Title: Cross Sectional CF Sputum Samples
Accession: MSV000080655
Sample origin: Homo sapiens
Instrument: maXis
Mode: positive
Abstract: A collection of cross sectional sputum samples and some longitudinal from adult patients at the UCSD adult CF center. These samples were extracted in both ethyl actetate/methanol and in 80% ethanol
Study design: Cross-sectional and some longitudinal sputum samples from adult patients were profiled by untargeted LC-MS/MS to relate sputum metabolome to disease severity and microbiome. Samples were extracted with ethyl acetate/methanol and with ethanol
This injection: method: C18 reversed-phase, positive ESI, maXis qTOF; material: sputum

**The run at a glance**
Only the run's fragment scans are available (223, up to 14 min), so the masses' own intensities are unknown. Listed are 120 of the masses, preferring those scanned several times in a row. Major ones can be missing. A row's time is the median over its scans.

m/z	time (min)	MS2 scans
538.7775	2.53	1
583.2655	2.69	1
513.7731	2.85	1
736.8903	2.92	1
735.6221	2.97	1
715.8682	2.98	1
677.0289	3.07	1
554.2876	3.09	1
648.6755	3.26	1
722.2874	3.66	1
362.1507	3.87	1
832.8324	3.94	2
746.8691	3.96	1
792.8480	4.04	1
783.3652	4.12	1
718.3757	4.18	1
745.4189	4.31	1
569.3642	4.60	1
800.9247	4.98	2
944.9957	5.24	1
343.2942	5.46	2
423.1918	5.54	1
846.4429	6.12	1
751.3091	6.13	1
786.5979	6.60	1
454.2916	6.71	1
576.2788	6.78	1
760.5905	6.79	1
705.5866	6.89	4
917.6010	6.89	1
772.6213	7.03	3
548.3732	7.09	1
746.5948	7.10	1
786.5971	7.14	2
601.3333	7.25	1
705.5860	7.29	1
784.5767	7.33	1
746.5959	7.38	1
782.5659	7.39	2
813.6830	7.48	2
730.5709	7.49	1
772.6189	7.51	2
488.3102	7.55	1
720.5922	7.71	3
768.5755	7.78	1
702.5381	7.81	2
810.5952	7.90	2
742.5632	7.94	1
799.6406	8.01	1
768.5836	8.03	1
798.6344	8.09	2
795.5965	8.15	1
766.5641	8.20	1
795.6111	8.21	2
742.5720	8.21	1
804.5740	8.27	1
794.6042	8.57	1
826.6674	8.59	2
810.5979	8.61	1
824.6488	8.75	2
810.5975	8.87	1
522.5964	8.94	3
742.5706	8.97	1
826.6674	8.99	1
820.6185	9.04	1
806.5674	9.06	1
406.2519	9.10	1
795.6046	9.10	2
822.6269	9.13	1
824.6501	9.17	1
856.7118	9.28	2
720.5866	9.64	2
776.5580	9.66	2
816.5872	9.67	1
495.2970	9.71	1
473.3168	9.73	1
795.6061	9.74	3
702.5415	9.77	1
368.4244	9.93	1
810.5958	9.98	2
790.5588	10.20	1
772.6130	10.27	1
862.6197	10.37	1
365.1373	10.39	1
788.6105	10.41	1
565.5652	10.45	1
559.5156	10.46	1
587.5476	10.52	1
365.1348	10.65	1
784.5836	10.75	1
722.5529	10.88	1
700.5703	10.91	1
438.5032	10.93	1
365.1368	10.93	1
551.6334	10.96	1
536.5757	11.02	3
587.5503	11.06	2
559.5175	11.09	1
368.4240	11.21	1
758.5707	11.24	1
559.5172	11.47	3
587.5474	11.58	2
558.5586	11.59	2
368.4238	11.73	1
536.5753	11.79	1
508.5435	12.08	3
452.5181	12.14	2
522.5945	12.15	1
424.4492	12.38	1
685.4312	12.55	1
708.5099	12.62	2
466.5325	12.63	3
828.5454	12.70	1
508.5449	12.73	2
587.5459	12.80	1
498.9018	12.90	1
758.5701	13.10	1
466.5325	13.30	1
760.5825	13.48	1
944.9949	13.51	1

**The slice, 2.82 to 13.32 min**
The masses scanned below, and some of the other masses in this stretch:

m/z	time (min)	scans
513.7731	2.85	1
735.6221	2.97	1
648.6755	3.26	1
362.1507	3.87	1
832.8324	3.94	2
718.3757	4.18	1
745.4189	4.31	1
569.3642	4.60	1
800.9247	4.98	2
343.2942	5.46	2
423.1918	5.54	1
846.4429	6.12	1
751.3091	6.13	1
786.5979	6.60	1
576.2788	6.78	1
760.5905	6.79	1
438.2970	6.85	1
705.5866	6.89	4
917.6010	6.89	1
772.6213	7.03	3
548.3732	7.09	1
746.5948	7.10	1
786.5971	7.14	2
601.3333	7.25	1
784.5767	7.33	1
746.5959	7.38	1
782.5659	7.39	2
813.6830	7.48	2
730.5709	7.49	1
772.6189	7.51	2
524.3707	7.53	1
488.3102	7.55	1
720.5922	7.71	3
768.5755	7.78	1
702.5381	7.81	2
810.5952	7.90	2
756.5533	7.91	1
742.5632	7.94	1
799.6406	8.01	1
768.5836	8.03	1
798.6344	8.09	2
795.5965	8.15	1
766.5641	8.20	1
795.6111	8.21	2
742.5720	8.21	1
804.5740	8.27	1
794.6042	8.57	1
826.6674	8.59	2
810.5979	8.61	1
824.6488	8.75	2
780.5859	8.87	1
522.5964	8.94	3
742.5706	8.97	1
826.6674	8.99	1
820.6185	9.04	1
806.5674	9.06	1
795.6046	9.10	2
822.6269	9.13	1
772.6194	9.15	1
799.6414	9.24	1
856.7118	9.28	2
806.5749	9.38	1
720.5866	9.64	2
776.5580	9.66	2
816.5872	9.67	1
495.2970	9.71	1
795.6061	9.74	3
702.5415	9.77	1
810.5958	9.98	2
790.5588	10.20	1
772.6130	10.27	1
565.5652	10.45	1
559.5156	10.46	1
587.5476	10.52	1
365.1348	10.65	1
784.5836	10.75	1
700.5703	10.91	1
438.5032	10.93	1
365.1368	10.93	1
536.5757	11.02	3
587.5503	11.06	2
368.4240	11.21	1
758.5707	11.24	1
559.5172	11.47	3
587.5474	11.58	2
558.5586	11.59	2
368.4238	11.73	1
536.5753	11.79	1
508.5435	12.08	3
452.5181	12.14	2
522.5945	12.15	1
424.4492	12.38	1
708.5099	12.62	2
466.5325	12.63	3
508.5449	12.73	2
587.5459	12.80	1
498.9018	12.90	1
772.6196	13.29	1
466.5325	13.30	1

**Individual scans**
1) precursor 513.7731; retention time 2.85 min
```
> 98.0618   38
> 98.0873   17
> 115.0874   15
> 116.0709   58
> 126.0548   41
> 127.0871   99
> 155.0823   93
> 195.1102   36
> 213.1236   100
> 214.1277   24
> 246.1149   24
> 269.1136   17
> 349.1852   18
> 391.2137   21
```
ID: Fragments with one fitting formula: 127.0871 C6H11N2O+, 116.0709 C5H10NO2+, 115.0874 C5H11N2O+. No confident formula. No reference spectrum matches.

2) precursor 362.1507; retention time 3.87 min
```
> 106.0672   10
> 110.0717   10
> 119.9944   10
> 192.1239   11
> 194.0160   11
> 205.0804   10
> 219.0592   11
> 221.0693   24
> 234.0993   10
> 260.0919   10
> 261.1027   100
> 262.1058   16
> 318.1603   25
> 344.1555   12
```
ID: Likely Levofloxacin, CC1COc2c(N3CCN(C)CC3)c(F)cc3c(=O)c(C(=O)O)cn1c23 (C18H20FN3O4, [M+H]+). Likely class: Quinolines and derivatives.
Chance of each structure for C18H20FN3O4 [M+H]+: Levofloxacin, CC1COc2c(N3CCN(C)CC3)c(F)cc3c(=O)c(C(=O)O)cn1c23 (0.77); CC1CN(c2c(F)cc3c(=O)c(C(=O)O)cn4c3c2OCC4C)CCN1 (0.06); not listed (0.17)
Peak assignments: 106.0672 = C4H9FNO+; 219.0592 = C16H8F+; 221.0693 = C11H11NO4+•; 260.0919 = C14H14NO4+; 318.1603 = C17H21FN3O2+ (loss of CO2)

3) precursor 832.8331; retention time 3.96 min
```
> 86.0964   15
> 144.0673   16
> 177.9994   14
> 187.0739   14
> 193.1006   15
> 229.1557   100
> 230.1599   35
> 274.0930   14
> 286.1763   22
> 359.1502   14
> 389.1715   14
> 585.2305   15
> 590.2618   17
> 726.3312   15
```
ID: Fragments with one fitting formula: 86.0964 C5H12N+. No confident formula. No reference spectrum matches.

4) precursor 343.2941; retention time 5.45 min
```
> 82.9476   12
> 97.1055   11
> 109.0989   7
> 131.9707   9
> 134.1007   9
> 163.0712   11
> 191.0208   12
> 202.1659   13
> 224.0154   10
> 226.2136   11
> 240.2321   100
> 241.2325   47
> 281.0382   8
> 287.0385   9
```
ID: Composition C19H39N2O3+; not identified further.

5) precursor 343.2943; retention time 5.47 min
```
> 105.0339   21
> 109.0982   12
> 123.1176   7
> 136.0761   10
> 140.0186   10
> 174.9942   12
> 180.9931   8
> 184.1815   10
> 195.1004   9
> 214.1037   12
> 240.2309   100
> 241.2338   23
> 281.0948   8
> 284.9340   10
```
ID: Composition C19H39N2O3+; not identified further. Likely class: Carboxylic acids and derivatives.
Peak assignments: 105.0339 = C7H5O+; 123.1176 = C9H15+; 136.0761 = C8H10NO+; 240.2309 = C15H30NO+

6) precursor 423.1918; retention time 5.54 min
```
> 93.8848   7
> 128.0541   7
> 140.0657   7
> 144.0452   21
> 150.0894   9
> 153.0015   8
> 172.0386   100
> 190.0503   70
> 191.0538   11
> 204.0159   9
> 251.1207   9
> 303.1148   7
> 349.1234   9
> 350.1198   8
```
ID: Ion C24H27N2O5+, likely [M+H]+ of C24H26N2O5; structure open.
Chance of each structure for C24H26N2O5 [M+H]+: CC(C)(C)c1ccc(OCCNC(=O)COC(=O)C=Cc2nc3ccccc3o2)cc1 (0.10); CC(C)(C)c1cc(C(C)(C)C)c([N+](=O)[O-])cc1OC(=O)c1c[nH]c2ccccc2c1=O (0.09); Cc1cc(C)c(C)c(OCCCNC(=O)COC(=O)C=Cc2nc3ccccc3o2)c1 (0.03); not listed (0.78)
Peak assignments: 144.0452 = C9H6NO+; 172.0386 = C10H6NO2+; 190.0503 = C10H8NO3+; 303.1148 = C19H15N2O2+

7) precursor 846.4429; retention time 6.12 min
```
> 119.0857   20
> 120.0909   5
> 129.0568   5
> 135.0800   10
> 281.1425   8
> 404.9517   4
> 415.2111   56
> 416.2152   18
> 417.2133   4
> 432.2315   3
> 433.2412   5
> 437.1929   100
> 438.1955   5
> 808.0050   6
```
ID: Tentative composition C48H64NO12+. This ion alone may not settle the call.
Peak assignments: 119.0857 = C9H11+; 135.0800 = C9H11O+; 415.2111 = C24H31O6+; 433.2412 = C21H37O9+

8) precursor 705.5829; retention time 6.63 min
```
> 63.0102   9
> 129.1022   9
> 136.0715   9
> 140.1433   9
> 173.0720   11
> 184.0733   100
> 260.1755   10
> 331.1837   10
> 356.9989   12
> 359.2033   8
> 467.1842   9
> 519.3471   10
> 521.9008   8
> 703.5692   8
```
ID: Fragments with one fitting formula: 140.1433 C9H18N+. No confident formula. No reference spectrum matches.

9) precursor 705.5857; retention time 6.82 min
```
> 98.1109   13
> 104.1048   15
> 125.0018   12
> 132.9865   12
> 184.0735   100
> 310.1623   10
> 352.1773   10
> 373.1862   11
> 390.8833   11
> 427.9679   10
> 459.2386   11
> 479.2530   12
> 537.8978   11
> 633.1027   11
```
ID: Level 3: SM 34:0;O2 | C39H81N2O6P | [M+H]+.

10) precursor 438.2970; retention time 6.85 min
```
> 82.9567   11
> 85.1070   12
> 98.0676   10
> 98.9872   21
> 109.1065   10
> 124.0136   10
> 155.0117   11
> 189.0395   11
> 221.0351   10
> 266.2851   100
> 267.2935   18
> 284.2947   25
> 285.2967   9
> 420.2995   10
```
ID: A weak lead: LPE O-16:1, C21H44NO6P, [M+H]+.
Peak assignments: 266.2851 = C18H36N+; 284.2947 = C18H38NO+

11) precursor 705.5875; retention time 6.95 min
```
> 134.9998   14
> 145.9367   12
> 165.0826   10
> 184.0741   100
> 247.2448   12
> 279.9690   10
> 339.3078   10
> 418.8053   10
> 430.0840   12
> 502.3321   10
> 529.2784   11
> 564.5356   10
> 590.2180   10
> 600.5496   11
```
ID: SM 34:0;O2, C39H81N2O6P, [M+H]+; sphingomyelin by its class-specific fragments.
Peak assignments: 564.5356 = C36H70NO3+; 600.5496 = C36H75NO3P+

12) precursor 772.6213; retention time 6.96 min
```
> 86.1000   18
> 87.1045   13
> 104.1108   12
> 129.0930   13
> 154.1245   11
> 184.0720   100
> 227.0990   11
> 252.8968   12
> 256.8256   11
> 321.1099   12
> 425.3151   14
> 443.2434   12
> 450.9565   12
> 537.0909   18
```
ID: [M+H]+ of PC O-36:2, C44H86NO7P (rule-based lipid annotation).
Peak assignments: 425.3151 = C25H46O3P+

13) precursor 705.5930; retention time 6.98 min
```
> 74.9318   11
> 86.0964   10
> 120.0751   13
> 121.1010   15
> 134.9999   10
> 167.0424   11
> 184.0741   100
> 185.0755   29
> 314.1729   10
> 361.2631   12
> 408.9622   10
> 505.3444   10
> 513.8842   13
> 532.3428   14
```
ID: Lipid: SM 34:0;O2 (C39H81N2O6P, [M+H]+).
Peak assignments: 86.0964 = C5H12N+; 121.1010 = C9H13+

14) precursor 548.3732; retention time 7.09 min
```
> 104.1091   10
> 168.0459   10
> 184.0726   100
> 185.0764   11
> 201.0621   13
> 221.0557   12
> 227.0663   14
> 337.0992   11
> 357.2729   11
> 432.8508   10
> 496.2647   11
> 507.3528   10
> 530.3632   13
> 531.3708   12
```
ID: A weak lead: LPC 20:2, C28H54NO7P, [M+H]+.
Peak assignments: 221.0557 = C8H14O5P+; 227.0663 = C7H16O6P+; 530.3632 = C28H53NO6P+ (loss of H2O)

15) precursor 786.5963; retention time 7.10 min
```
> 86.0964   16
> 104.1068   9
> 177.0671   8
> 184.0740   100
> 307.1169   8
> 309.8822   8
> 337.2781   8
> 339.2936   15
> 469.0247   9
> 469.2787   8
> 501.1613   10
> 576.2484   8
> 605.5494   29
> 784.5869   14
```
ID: Tentative composition C44H85NO8P+. Likely class: Glycerophospholipids.
Peak assignments: 86.0964 = C5H12N+; 104.1068 = C5H14NO+; 177.0671 = C7H14O3P+; 339.2936 = C24H37N+•; 605.5494 = C39H73O4+

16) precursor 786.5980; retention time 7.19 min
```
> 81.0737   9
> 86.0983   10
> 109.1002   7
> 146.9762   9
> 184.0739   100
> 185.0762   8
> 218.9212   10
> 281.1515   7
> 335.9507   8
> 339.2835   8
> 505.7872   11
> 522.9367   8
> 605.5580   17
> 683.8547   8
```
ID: Level 3: PC 36:2 | C44H84NO8P | [M+H]+.
Peak assignments: 109.1002 = C8H13+; 281.1515 = C12H26O5P+

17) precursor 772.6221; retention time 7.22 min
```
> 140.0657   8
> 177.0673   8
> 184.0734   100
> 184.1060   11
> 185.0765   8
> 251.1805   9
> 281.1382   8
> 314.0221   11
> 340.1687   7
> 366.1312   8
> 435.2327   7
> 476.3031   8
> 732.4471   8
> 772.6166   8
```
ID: Level 3: PC O-36:2 | C44H86NO7P | [M+H]+.
Peak assignments: 177.0673 = C7H14O3P+; 251.1805 = C19H23+; 772.6166 = precursor

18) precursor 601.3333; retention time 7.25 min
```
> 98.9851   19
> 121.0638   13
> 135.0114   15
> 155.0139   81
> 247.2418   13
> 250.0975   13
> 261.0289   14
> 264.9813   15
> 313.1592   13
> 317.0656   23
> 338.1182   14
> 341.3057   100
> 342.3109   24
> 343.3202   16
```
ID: A weak lead: LPI 18:0, C27H53O12P, [M+H]+.

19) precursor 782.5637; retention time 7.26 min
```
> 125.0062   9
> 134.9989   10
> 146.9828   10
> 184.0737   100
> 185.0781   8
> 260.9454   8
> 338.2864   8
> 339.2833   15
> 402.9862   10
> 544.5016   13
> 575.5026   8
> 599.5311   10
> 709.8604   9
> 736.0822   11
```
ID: A weak lead: PC 36:4, C44H80NO8P, [M+H]+. This scan alone may not settle the call.
Peak assignments: 338.2864 = C24H36N+; 575.5026 = C37H67O4+

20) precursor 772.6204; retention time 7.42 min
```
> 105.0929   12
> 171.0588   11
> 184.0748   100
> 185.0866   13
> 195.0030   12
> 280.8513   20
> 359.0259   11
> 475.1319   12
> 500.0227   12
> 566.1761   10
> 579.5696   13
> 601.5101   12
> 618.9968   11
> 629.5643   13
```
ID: Level 3: PC O-36:2 | C44H86NO7P | [M+H]+.
Peak assignments: 579.5696 = C38H75O3+; 629.5643 = C38H78O4P+

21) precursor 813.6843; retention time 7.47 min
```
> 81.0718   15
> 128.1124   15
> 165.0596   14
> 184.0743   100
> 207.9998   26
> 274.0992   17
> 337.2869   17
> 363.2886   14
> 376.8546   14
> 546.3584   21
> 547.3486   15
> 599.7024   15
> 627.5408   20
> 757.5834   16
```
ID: Fragments are those of a sphingomyelin. Mass fits SM 42:2;O2, C47H93N2O6P, as [M+H]+.
Peak assignments: 207.9998 = C5H7NO6P+; 363.2886 = C23H39O3+

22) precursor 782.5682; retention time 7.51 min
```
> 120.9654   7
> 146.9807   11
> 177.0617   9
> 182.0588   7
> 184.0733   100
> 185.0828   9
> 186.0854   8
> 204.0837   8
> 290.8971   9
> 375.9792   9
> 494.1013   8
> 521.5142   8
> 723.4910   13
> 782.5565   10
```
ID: Ion C44H81NO8P+, likely [M+H]+ of C44H80NO8P; structure open. Likely class: Glycerophospholipids.
Peak assignments: 723.4910 = C41H72O8P+ (loss of C3H9N)

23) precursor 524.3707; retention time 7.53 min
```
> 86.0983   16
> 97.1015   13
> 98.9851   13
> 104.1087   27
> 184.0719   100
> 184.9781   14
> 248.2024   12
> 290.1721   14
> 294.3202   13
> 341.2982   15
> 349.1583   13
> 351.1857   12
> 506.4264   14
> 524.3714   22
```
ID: Composition C26H55NO7P+; not identified further.

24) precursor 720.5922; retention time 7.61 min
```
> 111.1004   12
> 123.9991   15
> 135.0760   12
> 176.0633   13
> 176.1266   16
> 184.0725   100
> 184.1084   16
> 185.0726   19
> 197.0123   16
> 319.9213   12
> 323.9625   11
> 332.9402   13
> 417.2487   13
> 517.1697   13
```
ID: Lipid: PC O-32:0 (C40H82NO7P, [M+H]+).
Peak assignments: 184.1084 = C6H19NO3P+

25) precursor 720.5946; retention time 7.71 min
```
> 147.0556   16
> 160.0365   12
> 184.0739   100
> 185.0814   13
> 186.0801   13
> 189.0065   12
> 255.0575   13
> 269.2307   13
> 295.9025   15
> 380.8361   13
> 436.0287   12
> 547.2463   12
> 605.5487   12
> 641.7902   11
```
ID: Composition C40H83NO7P+; not identified further. This scan alone may not settle the call.

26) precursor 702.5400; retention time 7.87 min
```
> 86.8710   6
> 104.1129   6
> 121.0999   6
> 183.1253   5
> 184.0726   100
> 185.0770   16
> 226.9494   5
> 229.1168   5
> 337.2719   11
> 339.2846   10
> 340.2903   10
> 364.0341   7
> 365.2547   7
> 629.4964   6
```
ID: Tentative composition C39H77NO7P+. Likely class: Glycerophospholipids.
Peak assignments: 337.2719 = C21H37O3+

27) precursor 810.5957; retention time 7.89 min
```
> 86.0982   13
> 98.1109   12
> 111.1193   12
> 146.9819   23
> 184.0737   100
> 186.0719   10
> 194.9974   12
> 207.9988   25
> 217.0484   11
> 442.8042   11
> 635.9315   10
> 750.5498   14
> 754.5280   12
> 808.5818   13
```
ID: A weak lead: PC 38:4, C46H84NO8P, [M+H]+.

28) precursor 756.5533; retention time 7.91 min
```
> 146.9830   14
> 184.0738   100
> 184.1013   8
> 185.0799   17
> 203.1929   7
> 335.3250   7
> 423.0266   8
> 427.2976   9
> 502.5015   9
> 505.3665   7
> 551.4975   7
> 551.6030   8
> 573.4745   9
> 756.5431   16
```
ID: Likely the lipid PC 34:3 (C42H78NO8P, [M+H]+).
Peak assignments: 146.9830 = C4H4O4P+; 427.2976 = C24H44O4P+; 502.5015 = C34H64NO+; 505.3665 = C27H54O6P+

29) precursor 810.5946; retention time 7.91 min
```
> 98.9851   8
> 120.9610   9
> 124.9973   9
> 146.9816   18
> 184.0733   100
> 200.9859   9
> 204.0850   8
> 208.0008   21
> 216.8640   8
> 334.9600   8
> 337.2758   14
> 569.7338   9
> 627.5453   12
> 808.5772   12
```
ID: Likely the lipid PC 38:4 (C46H84NO8P, [M+H]+).
Peak assignments: 98.9851 = H4O4P+; 208.0008 = C5H7NO6P+

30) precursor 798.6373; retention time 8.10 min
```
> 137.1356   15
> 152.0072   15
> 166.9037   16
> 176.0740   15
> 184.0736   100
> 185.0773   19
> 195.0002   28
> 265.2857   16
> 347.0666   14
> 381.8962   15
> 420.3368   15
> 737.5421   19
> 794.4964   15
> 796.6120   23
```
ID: A weak lead: PC O-38:3, C46H88NO7P, [M+H]+.

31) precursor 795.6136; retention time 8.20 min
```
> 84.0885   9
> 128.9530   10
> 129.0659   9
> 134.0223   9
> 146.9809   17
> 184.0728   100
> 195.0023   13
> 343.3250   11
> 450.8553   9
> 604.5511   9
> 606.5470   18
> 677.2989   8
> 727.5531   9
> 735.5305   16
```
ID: Tentative composition C46H85NO7P+. What was isolated is the M+1 isotope of that ion.

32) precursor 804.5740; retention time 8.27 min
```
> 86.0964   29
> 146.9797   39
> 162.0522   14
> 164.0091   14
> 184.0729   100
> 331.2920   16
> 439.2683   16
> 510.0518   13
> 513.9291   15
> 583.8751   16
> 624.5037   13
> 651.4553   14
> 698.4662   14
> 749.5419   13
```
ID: Tentative composition C43H83NO10P+.
Chance of each structure for C43H83NO10P [M]+: C=CC(=O)OCCCCCCCCCCCCCCCC(=O)OC(COC(=O)CCCCCCCCCCCCCCC)COP(=O)(O)OCC[N+](C)(C)C (0.19); not listed (0.81)
Peak assignments: 86.0964 = C5H12N+; 146.9797 = C3HNO6+•; 439.2683 = C24H39O7+; 651.4553 = C34H68O9P+

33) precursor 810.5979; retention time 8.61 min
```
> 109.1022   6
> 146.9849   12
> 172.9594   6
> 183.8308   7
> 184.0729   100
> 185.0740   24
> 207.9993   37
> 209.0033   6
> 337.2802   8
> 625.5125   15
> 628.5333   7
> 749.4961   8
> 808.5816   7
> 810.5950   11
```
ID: Ion C46H85NO8P+, likely [M+H]+ of C46H84NO8P; structure open. Likely class: Glycerophospholipids.
Peak assignments: 109.1022 = C8H13+; 146.9849 = C4H4O4P+; 207.9993 = C5H7NO6P+; 625.5125 = C34H74O7P+; 810.5950 = precursor

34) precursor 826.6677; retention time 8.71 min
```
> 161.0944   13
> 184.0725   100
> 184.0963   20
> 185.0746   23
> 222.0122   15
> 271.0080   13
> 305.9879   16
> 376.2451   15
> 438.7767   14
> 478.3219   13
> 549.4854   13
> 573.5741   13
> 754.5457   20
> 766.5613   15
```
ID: Tentative composition C48H93NO7P+. This scan alone may not settle the call.

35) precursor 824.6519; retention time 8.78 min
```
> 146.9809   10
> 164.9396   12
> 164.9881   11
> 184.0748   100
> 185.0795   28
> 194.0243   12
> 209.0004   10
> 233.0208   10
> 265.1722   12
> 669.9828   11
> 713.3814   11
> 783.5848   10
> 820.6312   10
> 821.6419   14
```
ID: A weak lead: PC O-40:4, C48H90NO7P, [M+H]+.
Peak assignments: 209.0004 = C9H6O4P+; 233.0208 = C8H10O6P+

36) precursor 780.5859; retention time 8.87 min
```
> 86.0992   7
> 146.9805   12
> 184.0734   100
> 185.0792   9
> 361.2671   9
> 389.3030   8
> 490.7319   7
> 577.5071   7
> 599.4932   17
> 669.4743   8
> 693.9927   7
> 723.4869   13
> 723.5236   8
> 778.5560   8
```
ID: Tentative composition C45H83NO7P+.
Peak assignments: 389.3030 = C25H41O3+

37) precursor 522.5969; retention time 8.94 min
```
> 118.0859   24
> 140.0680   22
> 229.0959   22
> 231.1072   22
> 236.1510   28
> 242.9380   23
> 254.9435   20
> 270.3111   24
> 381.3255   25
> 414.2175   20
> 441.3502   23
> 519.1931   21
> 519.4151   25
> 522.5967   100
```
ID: Tentative composition C36H76N+. Some main peaks are unassigned, so the spectrum may be mixed.

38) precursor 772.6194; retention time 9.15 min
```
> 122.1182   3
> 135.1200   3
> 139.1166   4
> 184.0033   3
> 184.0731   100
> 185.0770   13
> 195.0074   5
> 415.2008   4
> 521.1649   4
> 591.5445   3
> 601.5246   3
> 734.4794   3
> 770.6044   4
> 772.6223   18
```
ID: Level 3: PC O-36:2 | C44H86NO7P | [M+H]+.

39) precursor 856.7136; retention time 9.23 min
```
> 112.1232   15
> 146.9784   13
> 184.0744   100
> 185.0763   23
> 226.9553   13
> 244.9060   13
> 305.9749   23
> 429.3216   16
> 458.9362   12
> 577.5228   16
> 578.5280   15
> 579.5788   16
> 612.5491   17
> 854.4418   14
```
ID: Tentative composition C50H99NO7P+. This scan alone may not settle the call.

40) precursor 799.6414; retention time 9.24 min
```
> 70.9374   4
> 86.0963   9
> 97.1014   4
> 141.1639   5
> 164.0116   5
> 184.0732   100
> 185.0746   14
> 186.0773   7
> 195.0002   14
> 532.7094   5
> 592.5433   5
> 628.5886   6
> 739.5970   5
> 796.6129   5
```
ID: Tentative composition C46H89NO7P+. What was isolated is the M+1 isotope of that ion.

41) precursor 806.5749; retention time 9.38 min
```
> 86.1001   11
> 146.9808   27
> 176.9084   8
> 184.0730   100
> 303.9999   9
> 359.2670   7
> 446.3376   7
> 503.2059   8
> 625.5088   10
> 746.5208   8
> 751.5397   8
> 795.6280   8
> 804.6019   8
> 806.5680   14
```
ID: Ion C46H81NO8P+, likely [M+H]+ of C46H80NO8P; structure open. This scan alone may not settle the call.
Peak assignments: 446.3376 = C24H49NO4P+; 806.5680 = precursor

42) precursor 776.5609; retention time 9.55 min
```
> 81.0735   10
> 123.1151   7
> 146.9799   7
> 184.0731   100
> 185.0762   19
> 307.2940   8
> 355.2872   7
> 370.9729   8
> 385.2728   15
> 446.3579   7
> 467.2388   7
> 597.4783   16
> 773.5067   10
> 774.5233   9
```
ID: Tentative composition C45H79NO7P+. Likely class: Glycerophospholipids.

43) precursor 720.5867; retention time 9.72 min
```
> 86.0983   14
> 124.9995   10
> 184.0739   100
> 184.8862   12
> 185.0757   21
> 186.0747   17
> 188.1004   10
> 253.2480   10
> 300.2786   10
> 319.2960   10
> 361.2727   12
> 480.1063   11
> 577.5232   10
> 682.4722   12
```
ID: Lipid: PC O-32:0 (C40H82NO7P, [M+H]+).
Peak assignments: 124.9995 = C2H6O4P+; 186.0747 = C8H12NO4+; 361.2727 = C23H37O3+

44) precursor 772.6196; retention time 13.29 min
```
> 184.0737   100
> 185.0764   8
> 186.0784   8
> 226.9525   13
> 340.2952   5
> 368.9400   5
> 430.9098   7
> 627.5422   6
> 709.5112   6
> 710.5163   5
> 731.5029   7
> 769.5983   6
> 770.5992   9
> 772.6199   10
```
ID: [M+H]+ of PC O-36:2, C44H86NO7P (rule-based lipid annotation).

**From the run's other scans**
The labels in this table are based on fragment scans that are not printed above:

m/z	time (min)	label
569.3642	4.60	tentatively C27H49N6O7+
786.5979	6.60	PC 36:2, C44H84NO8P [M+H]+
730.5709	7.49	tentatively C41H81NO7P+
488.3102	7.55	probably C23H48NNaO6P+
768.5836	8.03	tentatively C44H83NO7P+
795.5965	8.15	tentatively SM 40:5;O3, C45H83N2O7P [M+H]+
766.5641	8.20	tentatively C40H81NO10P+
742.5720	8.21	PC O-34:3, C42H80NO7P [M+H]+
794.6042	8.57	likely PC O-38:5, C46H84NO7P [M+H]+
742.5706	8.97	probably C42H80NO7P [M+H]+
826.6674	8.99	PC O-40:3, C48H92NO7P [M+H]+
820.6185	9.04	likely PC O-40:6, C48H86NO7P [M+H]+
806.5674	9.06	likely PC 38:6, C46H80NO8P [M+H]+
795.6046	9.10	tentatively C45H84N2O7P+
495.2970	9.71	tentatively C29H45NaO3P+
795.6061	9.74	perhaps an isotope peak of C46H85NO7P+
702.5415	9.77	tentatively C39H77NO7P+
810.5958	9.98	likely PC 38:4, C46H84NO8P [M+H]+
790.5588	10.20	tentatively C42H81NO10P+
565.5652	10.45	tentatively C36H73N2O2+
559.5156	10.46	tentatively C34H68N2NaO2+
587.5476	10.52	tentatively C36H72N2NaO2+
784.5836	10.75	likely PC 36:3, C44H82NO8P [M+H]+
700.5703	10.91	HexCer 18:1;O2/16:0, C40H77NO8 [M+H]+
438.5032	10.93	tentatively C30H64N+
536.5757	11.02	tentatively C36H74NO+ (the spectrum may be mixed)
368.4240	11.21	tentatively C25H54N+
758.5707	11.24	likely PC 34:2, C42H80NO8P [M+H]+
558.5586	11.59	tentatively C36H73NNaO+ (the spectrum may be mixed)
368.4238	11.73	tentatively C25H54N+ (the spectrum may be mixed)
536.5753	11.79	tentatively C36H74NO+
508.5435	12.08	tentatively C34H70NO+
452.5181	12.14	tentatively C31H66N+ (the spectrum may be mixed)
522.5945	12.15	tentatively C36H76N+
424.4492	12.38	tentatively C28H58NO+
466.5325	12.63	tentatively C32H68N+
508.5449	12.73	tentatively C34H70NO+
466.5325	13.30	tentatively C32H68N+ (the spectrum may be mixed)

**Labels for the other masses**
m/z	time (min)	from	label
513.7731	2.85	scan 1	unlabelled
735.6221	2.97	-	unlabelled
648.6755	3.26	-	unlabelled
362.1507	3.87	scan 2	likely Levofloxacin, C18H20FN3O4 [M+H]+
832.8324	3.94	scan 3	unlabelled
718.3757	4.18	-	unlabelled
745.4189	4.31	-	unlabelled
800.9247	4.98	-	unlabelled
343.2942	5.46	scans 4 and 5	probably C19H39N2O3+
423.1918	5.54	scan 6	probably C24H26N2O5 [M+H]+
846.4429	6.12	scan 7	tentatively C48H64NO12+
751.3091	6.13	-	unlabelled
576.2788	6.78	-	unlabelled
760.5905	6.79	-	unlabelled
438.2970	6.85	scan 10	tentatively LPE O-16:1, C21H44NO6P [M+H]+
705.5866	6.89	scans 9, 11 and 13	SM 34:0;O2, C39H81N2O6P [M+H]+
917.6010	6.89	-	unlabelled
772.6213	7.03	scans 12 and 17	PC O-36:2, C44H86NO7P [M+H]+
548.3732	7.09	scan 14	tentatively LPC 20:2, C28H54NO7P [M+H]+
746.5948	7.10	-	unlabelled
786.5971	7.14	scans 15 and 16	PC 36:2, C44H84NO8P [M+H]+
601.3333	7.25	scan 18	tentatively LPI 18:0, C27H53O12P [M+H]+
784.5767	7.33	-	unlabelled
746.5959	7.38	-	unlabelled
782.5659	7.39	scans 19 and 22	tentatively PC 36:4, C44H80NO8P [M+H]+
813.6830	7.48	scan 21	SM 42:2;O2, C47H93N2O6P [M+H]+
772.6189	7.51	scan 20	PC O-36:2, C44H86NO7P [M+H]+
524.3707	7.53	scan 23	probably C26H55NO7P+
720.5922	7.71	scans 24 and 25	PC O-32:0, C40H82NO7P [M+H]+
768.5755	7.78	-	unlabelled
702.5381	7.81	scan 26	tentatively C39H77NO7P+
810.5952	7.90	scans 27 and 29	likely PC 38:4, C46H84NO8P [M+H]+
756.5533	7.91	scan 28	likely PC 34:3, C42H78NO8P [M+H]+
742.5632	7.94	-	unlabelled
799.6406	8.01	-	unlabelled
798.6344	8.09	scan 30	tentatively PC O-38:3, C46H88NO7P [M+H]+
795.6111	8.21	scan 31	perhaps an isotope peak of C46H85NO7P+
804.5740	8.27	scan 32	tentatively C43H83NO10P+
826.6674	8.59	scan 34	tentatively C48H93NO7P+
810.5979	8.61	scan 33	probably C46H84NO8P [M+H]+
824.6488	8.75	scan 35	tentatively PC O-40:4, C48H90NO7P [M+H]+
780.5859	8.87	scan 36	tentatively C45H83NO7P+
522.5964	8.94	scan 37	tentatively C36H76N+ (the spectrum may be mixed)
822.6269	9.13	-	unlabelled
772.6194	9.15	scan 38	PC O-36:2, C44H86NO7P [M+H]+
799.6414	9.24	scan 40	perhaps an isotope peak of C46H89NO7P+
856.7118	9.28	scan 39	tentatively C50H99NO7P+
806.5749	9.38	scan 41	probably C46H80NO8P [M+H]+
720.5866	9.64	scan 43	PC O-32:0, C40H82NO7P [M+H]+
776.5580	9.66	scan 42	tentatively C45H79NO7P+
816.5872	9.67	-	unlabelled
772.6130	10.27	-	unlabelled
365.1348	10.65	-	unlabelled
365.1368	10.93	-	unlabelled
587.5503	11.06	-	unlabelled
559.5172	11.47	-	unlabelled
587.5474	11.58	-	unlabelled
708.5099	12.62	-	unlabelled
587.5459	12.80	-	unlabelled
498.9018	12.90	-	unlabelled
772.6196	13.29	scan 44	PC O-36:2, C44H86NO7P [M+H]+